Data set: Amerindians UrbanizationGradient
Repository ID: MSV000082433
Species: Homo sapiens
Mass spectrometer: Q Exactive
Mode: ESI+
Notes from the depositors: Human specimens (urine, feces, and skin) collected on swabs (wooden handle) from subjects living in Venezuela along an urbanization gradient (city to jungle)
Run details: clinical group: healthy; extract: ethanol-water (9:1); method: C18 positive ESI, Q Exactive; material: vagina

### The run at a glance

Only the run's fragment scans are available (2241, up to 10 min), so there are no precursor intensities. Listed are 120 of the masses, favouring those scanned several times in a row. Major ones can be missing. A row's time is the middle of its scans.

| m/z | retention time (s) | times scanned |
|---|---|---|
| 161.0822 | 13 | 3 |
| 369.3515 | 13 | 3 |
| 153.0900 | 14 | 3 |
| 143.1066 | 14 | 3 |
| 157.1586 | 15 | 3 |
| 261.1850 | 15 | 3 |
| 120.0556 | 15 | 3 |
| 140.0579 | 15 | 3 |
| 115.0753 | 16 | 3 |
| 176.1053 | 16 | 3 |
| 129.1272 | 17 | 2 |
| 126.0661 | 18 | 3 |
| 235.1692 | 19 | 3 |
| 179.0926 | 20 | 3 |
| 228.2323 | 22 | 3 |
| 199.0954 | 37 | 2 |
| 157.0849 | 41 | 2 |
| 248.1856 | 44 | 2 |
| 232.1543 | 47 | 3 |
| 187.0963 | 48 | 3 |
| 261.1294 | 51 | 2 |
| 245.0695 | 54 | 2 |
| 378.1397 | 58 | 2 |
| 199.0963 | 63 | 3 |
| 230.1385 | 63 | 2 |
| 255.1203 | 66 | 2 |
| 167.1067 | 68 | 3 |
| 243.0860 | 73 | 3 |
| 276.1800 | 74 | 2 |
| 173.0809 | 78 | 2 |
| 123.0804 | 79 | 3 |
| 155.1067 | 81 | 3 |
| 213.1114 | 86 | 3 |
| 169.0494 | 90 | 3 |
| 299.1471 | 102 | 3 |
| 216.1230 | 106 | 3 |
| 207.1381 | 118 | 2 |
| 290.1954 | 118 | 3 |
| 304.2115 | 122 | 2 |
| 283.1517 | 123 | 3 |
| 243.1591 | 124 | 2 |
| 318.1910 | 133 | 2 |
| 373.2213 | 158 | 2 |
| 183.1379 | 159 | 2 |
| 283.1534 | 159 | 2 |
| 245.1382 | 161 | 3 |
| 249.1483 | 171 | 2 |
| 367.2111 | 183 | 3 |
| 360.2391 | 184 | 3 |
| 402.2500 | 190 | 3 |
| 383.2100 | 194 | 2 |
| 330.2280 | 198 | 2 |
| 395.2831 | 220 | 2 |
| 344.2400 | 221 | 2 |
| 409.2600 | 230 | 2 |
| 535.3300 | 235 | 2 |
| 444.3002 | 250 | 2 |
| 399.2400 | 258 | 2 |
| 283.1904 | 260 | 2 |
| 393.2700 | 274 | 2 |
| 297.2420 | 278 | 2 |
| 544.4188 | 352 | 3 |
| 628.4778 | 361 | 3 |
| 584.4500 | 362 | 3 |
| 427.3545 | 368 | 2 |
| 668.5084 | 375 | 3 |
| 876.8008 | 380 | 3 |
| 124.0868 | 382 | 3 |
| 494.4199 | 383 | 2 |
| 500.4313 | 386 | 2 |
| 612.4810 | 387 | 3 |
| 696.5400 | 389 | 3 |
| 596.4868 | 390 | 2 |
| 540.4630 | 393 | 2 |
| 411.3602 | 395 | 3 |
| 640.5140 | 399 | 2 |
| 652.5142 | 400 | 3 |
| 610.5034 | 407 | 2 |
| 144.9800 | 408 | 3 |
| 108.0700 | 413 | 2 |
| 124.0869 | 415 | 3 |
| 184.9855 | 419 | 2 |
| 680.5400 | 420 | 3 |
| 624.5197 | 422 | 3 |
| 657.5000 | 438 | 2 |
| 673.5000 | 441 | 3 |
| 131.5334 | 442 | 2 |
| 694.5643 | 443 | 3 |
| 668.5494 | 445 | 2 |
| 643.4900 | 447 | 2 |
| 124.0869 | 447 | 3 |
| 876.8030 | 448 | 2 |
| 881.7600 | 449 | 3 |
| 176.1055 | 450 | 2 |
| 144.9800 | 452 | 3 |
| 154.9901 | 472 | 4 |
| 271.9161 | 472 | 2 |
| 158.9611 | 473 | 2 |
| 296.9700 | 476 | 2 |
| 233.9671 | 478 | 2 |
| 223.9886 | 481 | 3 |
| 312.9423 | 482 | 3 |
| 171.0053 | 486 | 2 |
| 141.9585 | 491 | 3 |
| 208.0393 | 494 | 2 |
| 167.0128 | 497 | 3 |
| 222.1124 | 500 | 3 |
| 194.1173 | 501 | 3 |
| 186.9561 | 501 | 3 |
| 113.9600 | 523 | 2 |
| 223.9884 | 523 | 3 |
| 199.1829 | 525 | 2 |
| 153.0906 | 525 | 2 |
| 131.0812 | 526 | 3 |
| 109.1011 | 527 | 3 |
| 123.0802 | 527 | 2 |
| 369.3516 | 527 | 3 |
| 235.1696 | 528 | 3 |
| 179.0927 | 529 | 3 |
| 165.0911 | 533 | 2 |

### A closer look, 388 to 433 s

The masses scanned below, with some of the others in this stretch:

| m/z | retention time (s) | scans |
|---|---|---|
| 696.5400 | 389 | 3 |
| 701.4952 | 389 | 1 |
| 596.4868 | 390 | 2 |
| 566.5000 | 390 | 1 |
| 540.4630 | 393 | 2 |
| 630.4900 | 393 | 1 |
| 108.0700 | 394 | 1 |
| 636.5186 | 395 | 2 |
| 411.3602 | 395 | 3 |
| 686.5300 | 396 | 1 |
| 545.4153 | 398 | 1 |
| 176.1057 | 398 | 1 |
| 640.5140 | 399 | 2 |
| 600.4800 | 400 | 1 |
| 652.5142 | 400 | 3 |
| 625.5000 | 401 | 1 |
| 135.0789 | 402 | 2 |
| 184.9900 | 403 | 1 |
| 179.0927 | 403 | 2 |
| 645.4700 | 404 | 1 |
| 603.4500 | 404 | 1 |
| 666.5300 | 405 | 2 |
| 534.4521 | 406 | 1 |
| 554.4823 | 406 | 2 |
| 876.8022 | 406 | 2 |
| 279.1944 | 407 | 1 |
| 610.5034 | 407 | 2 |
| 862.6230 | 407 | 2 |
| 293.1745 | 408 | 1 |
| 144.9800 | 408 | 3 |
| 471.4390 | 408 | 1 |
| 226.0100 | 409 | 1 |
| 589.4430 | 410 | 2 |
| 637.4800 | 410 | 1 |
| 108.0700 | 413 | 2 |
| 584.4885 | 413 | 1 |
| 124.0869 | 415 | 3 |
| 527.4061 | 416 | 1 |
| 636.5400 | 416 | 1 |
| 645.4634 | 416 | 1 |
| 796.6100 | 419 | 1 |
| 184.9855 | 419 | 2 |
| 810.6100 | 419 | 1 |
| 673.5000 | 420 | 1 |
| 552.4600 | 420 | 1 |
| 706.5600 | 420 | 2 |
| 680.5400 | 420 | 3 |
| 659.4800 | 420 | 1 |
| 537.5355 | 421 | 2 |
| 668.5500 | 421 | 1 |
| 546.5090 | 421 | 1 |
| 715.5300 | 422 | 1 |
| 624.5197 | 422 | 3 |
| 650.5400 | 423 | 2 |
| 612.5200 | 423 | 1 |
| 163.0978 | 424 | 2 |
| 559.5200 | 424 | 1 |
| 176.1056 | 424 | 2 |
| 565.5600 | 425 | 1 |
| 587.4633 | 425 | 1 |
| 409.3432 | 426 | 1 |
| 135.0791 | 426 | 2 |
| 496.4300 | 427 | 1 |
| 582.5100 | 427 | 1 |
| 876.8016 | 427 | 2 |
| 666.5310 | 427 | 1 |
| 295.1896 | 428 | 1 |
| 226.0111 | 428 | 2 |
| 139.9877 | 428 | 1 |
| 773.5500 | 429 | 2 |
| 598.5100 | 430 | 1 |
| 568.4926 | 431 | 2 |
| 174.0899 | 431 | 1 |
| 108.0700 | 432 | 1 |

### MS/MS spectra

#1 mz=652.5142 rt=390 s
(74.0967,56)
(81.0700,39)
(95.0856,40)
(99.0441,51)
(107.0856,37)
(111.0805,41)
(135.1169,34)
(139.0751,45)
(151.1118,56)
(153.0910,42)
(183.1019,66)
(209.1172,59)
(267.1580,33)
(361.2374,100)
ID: Best ion formula, uncertain: C38H70NO7+.
Assigned peaks:
209.1172 C12H17O3+
183.1019 C10H15O3+
153.0910 C9H13O2+
151.1118 C10H15O+
139.0751 C8H11O2+
135.1169 C10H15+
111.0805 C7H11O+
107.0856 C8H11+
99.0441 C5H7O2+
95.0856 C7H11+
81.0700 C6H9+

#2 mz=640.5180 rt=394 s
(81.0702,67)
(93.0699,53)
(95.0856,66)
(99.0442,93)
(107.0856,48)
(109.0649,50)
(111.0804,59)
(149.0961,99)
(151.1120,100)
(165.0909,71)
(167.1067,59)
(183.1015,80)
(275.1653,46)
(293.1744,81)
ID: C37H70NO7+; most likely C37H66O7 as [M+NH4]+. No structure assigned. A better scan would help confirm this.
Assigned peaks:
293.1744 C17H25O4+
275.1653 C17H23O3+
183.1015 C10H15O3+
167.1067 C10H15O2+
165.0909 C10H13O2+
151.1120 C10H15O+
111.0804 C7H11O+
109.0649 C7H9O+
107.0856 C8H11+
99.0442 C5H7O2+
95.0856 C7H11+
93.0699 C7H9+
81.0702 C6H9+

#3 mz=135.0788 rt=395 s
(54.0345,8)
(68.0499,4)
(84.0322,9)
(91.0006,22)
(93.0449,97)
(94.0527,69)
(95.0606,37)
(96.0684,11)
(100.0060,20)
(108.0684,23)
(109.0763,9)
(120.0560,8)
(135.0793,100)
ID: Losses from the precursor: HCN to 108.0684. Low-mass fragments fit 95.0606 C5H7N2+, 93.0449 C5H5N2+.

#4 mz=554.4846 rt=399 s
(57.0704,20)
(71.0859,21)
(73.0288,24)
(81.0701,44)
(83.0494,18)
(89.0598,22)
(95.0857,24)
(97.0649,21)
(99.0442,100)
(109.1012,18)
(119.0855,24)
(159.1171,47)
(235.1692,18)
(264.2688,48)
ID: Low-mass fragments fit 159.1171 C12H15+, 119.0855 C9H11+, 109.1012 C8H13+, 99.0442 C5H7O2+, 97.0649 C6H9O+, 95.0857 C7H11+, 89.0598 C4H9O2+, 83.0494 C5H7O+, 81.0701 C6H9+, 73.0288 C3H5O2+, 71.0859 C5H11+, 57.0704 C4H9+. Commonly read as 89.0598 (polyethylene glycol unit), though other structures fit.

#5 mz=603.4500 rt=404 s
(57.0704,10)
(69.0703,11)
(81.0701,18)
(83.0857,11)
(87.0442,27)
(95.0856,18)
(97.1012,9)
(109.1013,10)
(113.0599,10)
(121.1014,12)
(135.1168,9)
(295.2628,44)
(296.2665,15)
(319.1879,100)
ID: Low-mass fragments fit 135.1168 C10H15+, 113.0599 C6H9O2+, 109.1013 C8H13+, 97.1012 C7H13+, 95.0856 C7H11+, 87.0442 C4H7O2+, 83.0857 C6H11+, 81.0701 C6H9+, 69.0703 C5H9+, 57.0704 C4H9+. Candidate ion formulas, none certain: C32H64N2O6P+ 0.13.

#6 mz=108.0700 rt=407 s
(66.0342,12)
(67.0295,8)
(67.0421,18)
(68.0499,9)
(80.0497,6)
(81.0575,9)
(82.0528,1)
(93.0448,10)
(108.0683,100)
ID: Low-mass fragments fit 93.0448 C5H5N2+, 80.0497 C5H6N+, 68.0499 C4H6N+, 67.0295 C3H3N2+, 66.0342 C4H4N+.

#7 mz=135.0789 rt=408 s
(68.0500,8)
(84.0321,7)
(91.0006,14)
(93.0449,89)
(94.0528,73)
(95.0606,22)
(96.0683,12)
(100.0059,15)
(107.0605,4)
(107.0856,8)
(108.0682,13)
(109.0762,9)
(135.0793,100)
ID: Losses from the precursor: HCN to 108.0682. Low-mass fragments fit 107.0856 C8H11+, 95.0606 C5H7N2+, 93.0449 C5H5N2+, 68.0500 C4H6N+.

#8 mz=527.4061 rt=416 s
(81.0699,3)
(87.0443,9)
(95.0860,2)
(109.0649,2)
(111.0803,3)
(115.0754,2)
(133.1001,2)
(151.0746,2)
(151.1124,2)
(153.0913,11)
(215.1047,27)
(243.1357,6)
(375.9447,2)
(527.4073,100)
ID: Low-mass fragments fit 151.1124 C10H15O+, 115.0754 C6H11O2+, 109.0649 C7H9O+, 95.0860 C7H11+, 87.0443 C4H7O2+, 81.0699 C6H9+.

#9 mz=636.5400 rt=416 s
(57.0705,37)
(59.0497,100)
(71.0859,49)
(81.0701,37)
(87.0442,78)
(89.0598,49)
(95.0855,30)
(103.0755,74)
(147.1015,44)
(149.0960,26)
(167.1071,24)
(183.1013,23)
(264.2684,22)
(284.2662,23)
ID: Best ion formula, uncertain: C35H74NO8+. Another ion of the same compound would help confirm this.
Assigned peaks:
264.2684 C18H34N+
183.1013 C10H15O3+
167.1071 C10H15O2+
147.1015 C7H15O3+
103.0755 C5H11O2+
95.0855 C7H11+
87.0442 C4H7O2+
81.0701 C6H9+
71.0859 C5H11+
59.0497 C3H7O+
57.0705 C4H9+

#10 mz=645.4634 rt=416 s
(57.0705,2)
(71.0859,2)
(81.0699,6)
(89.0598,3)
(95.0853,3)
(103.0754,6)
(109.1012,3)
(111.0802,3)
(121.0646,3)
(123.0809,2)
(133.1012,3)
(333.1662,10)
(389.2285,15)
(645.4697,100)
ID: Low-mass fragments fit 109.1012 C8H13+, 103.0754 C5H11O2+, 95.0853 C7H11+, 89.0598 C4H9O2+, 81.0699 C6H9+, 71.0859 C5H11+, 57.0705 C4H9+. Commonly read as 89.0598 (polyethylene glycol unit), though other structures fit.

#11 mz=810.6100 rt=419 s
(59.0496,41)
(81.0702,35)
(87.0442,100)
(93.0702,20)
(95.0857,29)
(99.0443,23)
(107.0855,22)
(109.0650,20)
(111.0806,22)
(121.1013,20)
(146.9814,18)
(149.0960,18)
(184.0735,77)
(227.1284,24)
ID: Low-mass fragments fit 111.0806 C7H11O+, 109.0650 C7H9O+, 107.0855 C8H11+, 99.0443 C5H7O2+, 95.0857 C7H11+, 93.0702 C7H9+, 87.0442 C4H7O2+, 81.0702 C6H9+, 59.0496 C3H7O+.

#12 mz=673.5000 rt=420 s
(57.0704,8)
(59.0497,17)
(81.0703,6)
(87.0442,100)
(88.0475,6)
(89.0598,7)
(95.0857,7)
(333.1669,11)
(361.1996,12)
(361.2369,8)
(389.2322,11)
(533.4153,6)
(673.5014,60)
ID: Low-mass fragments fit 95.0857 C7H11+, 89.0598 C4H9O2+, 87.0442 C4H7O2+, 81.0703 C6H9+, 59.0497 C3H7O+, 57.0704 C4H9+. Candidate ion formulas, none certain: C36H69N2O9+ 0.15.

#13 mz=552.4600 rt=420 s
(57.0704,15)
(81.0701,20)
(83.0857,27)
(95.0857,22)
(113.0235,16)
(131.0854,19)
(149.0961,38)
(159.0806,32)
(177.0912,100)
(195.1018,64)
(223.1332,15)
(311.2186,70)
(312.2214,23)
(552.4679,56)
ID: Low-mass fragments fit 131.0854 C10H11+, 113.0235 C5H5O3+, 95.0857 C7H11+, 83.0857 C6H11+, 81.0701 C6H9+, 57.0704 C4H9+.

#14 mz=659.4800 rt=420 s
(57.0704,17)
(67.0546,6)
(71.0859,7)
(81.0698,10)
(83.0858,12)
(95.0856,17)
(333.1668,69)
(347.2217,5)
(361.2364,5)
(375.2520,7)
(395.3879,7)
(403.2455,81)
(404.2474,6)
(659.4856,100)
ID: Low-mass fragments fit 95.0856 C7H11+, 83.0858 C6H11+, 81.0698 C6H9+, 71.0859 C5H11+, 67.0546 C5H7+, 57.0704 C4H9+.

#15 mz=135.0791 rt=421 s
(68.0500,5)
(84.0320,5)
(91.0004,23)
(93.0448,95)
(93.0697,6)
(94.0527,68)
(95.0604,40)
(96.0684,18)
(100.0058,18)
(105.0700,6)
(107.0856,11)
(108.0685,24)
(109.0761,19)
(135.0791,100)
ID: Losses from the precursor: HCN to 108.0685. Low-mass fragments fit 107.0856 C8H11+, 105.0700 C8H9+, 95.0604 C5H7N2+, 93.0697 C7H9+, 93.0448 C5H5N2+, 68.0500 C4H6N+.

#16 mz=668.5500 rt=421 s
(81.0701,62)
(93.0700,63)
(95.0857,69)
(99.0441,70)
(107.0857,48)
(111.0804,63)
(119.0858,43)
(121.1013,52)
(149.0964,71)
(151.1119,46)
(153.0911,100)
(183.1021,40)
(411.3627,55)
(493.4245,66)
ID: Low-mass fragments fit 151.1119 C10H15O+, 119.0858 C9H11+, 111.0804 C7H11O+, 107.0857 C8H11+, 99.0441 C5H7O2+, 95.0857 C7H11+, 93.0700 C7H9+, 81.0701 C6H9+.

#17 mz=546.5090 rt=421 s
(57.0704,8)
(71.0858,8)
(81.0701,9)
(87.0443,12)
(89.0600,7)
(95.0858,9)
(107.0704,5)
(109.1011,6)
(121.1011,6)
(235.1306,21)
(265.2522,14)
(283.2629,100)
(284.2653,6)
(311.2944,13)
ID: Candidate ion formulas, none certain: C32H68NO5+ 0.66. Top candidate: [M+NH4]+ of C32H64O5. If C32H68NO5+: fragment formulas: 283.2629 C18H35O2+, 265.2522 C18H33O+, 109.1011 C8H13+, 107.0704 C4H11O3+, 95.0858 C7H11+, 87.0443 C4H7O2+, 81.0701 C6H9+, 71.0858 C5H11+, 57.0704 C4H9+.

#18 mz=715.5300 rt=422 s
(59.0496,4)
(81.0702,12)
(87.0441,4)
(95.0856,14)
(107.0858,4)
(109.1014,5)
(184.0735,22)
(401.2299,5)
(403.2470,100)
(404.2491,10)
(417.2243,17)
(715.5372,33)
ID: Low-mass fragments fit 95.0856 C7H11+, 81.0702 C6H9+.

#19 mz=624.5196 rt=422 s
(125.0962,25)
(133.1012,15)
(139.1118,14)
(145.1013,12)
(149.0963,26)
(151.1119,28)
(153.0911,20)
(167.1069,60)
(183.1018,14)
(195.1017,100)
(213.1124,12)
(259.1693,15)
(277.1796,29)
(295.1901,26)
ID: Best ion formula, uncertain: C37H70NO6+.
Assigned peaks:
295.1901 C17H27O4+
277.1796 C17H25O3+
259.1693 C17H23O2+
213.1124 C11H17O4+
195.1017 C11H15O3+
183.1018 C10H15O3+
167.1069 C10H15O2+
153.0911 C9H13O2+
151.1119 C10H15O+
145.1013 C11H13+
139.1118 C9H15O+

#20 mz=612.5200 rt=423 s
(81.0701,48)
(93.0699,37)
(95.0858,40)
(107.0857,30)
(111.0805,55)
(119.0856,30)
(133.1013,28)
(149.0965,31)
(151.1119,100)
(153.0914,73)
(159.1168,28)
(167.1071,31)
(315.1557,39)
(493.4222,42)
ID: Candidate ion formulas, none certain: C36H70NO6+ 0.82. Top candidate: [M+NH4]+ of C36H66O6. If C36H70NO6+: assigned ions: 167.1071 C10H15O2+, 159.1168 C12H15+, 153.0914 C9H13O2+, 151.1119 C10H15O+, 119.0856 C9H11+, 111.0805 C7H11O+, 107.0857 C8H11+, 95.0858 C7H11+, 93.0699 C7H9+, 81.0701 C6H9+.

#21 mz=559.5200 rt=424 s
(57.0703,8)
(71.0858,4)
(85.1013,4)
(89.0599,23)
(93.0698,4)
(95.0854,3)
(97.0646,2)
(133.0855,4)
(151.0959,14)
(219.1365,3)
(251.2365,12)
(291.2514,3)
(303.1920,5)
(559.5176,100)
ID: Best ion formula, uncertain: C34H68N2NaO2+. Another ion of the same compound would help confirm this.
Assigned peaks:
559.5176 precursor
251.2365 C17H31O+
219.1365 C12H20NaO2+
97.0646 C6H9O+
95.0854 C7H11+
93.0698 C7H9+
85.1013 C6H13+
71.0858 C5H11+
57.0703 C4H9+

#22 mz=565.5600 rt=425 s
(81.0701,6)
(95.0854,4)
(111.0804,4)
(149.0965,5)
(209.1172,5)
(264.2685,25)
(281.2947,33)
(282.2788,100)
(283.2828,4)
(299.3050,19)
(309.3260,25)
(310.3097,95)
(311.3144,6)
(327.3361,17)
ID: Low-mass fragments fit 81.0701 C6H9+.

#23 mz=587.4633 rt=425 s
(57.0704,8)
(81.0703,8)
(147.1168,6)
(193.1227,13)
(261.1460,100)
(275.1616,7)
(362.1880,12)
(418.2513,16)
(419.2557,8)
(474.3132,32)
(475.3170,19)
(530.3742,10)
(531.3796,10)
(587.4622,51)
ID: Low-mass fragments fit 147.1168 C11H15+, 81.0703 C6H9+, 57.0704 C4H9+.

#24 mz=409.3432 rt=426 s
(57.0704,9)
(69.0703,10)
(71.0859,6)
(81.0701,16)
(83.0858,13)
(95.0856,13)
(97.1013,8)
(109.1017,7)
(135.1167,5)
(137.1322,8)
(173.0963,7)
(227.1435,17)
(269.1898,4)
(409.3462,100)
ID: C27H46NaO+; most likely C27H46O as [M+Na]+. No structure assigned. Another ion of the same compound would help confirm this.
Assigned peaks:
409.3462 precursor
137.1322 C10H17+
135.1167 C10H15+
109.1017 C8H13+
97.1013 C7H13+
95.0856 C7H11+
83.0858 C6H11+
81.0701 C6H9+
71.0859 C5H11+
69.0703 C5H9+
57.0704 C4H9+

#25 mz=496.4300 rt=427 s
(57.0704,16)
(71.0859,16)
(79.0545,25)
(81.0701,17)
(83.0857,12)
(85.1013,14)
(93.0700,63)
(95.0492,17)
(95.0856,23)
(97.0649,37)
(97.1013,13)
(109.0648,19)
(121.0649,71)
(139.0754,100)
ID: Low-mass fragments fit 121.0649 C8H9O+, 109.0648 C7H9O+, 97.1013 C7H13+, 97.0649 C6H9O+, 95.0856 C7H11+, 95.0492 C6H7O+, 93.0700 C7H9+, 85.1013 C6H13+, 83.0857 C6H11+, 81.0701 C6H9+, 79.0545 C6H7+, 71.0859 C5H11+, 57.0704 C4H9+.

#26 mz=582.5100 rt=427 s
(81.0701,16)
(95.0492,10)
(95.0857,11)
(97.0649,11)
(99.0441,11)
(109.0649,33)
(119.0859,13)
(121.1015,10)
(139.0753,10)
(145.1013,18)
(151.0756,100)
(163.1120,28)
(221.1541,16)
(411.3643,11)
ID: Candidate ion formulas, none certain: C35H68NO5+ 0.86. Top candidate: [M+NH4]+ of C35H64O5. If C35H68NO5+: peaks explained: 221.1541 C14H21O2+, 163.1120 C11H15O+, 151.0756 C9H11O2+, 145.1013 C11H13+, 139.0753 C8H11O2+, 119.0859 C9H11+, 109.0649 C7H9O+, 99.0441 C5H7O2+, 97.0649 C6H9O+, 95.0857 C7H11+, 95.0492 C6H7O+, 81.0701 C6H9+.

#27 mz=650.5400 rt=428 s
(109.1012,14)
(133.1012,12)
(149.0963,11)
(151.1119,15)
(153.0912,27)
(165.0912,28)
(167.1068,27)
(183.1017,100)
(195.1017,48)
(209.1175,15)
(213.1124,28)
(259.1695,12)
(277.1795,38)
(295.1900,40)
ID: Low-mass fragments fit 151.1119 C10H15O+, 109.1012 C8H13+. Candidate ion formulas, none certain: C36H76NO6S+ 0.08.

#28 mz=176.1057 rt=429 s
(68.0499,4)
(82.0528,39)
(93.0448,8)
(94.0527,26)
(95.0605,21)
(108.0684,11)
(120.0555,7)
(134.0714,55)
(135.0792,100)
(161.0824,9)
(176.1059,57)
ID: Low-mass fragments fit 161.0824 C8H9N4+, 134.0714 C7H8N3+, 120.0555 C6H6N3+.

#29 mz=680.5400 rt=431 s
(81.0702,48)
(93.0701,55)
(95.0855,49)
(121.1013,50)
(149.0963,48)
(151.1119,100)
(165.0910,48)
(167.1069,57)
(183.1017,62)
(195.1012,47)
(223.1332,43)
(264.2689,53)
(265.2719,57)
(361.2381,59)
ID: Low-mass fragments fit 151.1119 C10H15O+, 95.0855 C7H11+, 93.0701 C7H9+, 81.0702 C6H9+. Candidate ion formulas, none certain: C35H74N3O9+ 0.16.

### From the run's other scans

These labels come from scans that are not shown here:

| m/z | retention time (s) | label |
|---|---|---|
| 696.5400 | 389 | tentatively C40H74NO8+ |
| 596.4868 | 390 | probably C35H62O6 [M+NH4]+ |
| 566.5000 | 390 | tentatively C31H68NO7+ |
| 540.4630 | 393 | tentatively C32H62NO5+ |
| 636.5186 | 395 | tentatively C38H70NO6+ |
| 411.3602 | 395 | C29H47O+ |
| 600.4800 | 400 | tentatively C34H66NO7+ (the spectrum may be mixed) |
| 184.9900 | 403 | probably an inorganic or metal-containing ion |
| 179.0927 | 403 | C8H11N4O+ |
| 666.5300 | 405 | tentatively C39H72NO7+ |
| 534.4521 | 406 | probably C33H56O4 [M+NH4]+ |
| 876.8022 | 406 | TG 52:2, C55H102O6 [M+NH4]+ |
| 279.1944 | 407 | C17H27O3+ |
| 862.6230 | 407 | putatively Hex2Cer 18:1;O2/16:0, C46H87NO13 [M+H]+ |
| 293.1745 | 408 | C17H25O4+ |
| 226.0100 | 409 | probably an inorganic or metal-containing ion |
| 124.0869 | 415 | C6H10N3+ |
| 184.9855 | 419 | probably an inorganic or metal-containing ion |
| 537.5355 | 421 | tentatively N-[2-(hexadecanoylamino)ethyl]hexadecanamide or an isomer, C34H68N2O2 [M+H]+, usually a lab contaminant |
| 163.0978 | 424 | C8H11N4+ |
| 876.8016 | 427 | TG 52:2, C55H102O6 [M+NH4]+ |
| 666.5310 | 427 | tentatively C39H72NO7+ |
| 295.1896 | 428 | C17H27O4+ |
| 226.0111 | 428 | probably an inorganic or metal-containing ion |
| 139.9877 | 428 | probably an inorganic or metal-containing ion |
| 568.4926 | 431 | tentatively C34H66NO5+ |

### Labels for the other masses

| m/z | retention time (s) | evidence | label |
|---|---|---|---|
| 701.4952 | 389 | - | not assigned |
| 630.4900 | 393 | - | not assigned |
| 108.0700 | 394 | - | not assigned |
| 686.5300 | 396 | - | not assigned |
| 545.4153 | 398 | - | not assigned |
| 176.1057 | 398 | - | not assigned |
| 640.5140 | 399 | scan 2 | probably C37H66O7 [M+NH4]+ |
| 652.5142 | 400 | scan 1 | tentatively C38H70NO7+ |
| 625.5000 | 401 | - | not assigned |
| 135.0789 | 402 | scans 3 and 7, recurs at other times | not assigned (perhaps background, or a peak's tail) |
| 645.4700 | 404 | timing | probably [M+Na]+ of the molecule that gives 640.5140 (C37H66O7) |
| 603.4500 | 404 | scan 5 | not assigned |
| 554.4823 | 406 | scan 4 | not assigned |
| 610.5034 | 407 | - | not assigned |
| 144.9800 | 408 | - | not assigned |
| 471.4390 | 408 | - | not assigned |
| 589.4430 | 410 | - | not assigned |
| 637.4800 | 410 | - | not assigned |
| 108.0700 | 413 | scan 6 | not assigned |
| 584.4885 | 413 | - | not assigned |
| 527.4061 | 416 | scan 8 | not assigned |
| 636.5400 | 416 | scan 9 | tentatively C35H74NO8+ |
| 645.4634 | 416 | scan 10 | not assigned |
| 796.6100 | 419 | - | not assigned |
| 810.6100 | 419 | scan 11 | not assigned |
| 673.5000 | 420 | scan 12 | not assigned |
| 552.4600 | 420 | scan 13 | not assigned |
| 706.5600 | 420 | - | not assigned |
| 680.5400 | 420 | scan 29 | not assigned |
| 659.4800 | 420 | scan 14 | not assigned |
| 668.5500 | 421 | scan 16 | not assigned |
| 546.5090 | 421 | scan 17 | not assigned |
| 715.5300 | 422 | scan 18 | not assigned |
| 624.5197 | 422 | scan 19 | tentatively C37H70NO6+ |
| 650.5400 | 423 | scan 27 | not assigned |
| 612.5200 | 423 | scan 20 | not assigned |
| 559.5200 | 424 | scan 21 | tentatively C34H68N2NaO2+ |
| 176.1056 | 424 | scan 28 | not assigned |
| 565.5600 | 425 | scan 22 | not assigned |
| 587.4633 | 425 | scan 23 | not assigned |
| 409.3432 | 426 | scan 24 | probably C27H46O [M+Na]+ |
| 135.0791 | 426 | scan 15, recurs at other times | not assigned (perhaps background, or a peak's tail) |
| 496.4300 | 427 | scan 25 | not assigned |
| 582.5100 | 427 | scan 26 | not assigned |
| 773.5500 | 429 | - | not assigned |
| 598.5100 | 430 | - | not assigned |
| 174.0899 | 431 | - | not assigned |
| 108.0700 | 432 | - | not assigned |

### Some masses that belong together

- At 399 s, 2 masses probably come from one molecule, C37H66O7: 640.5140 [M+NH4]+ and 645.4700 [M+Na]+.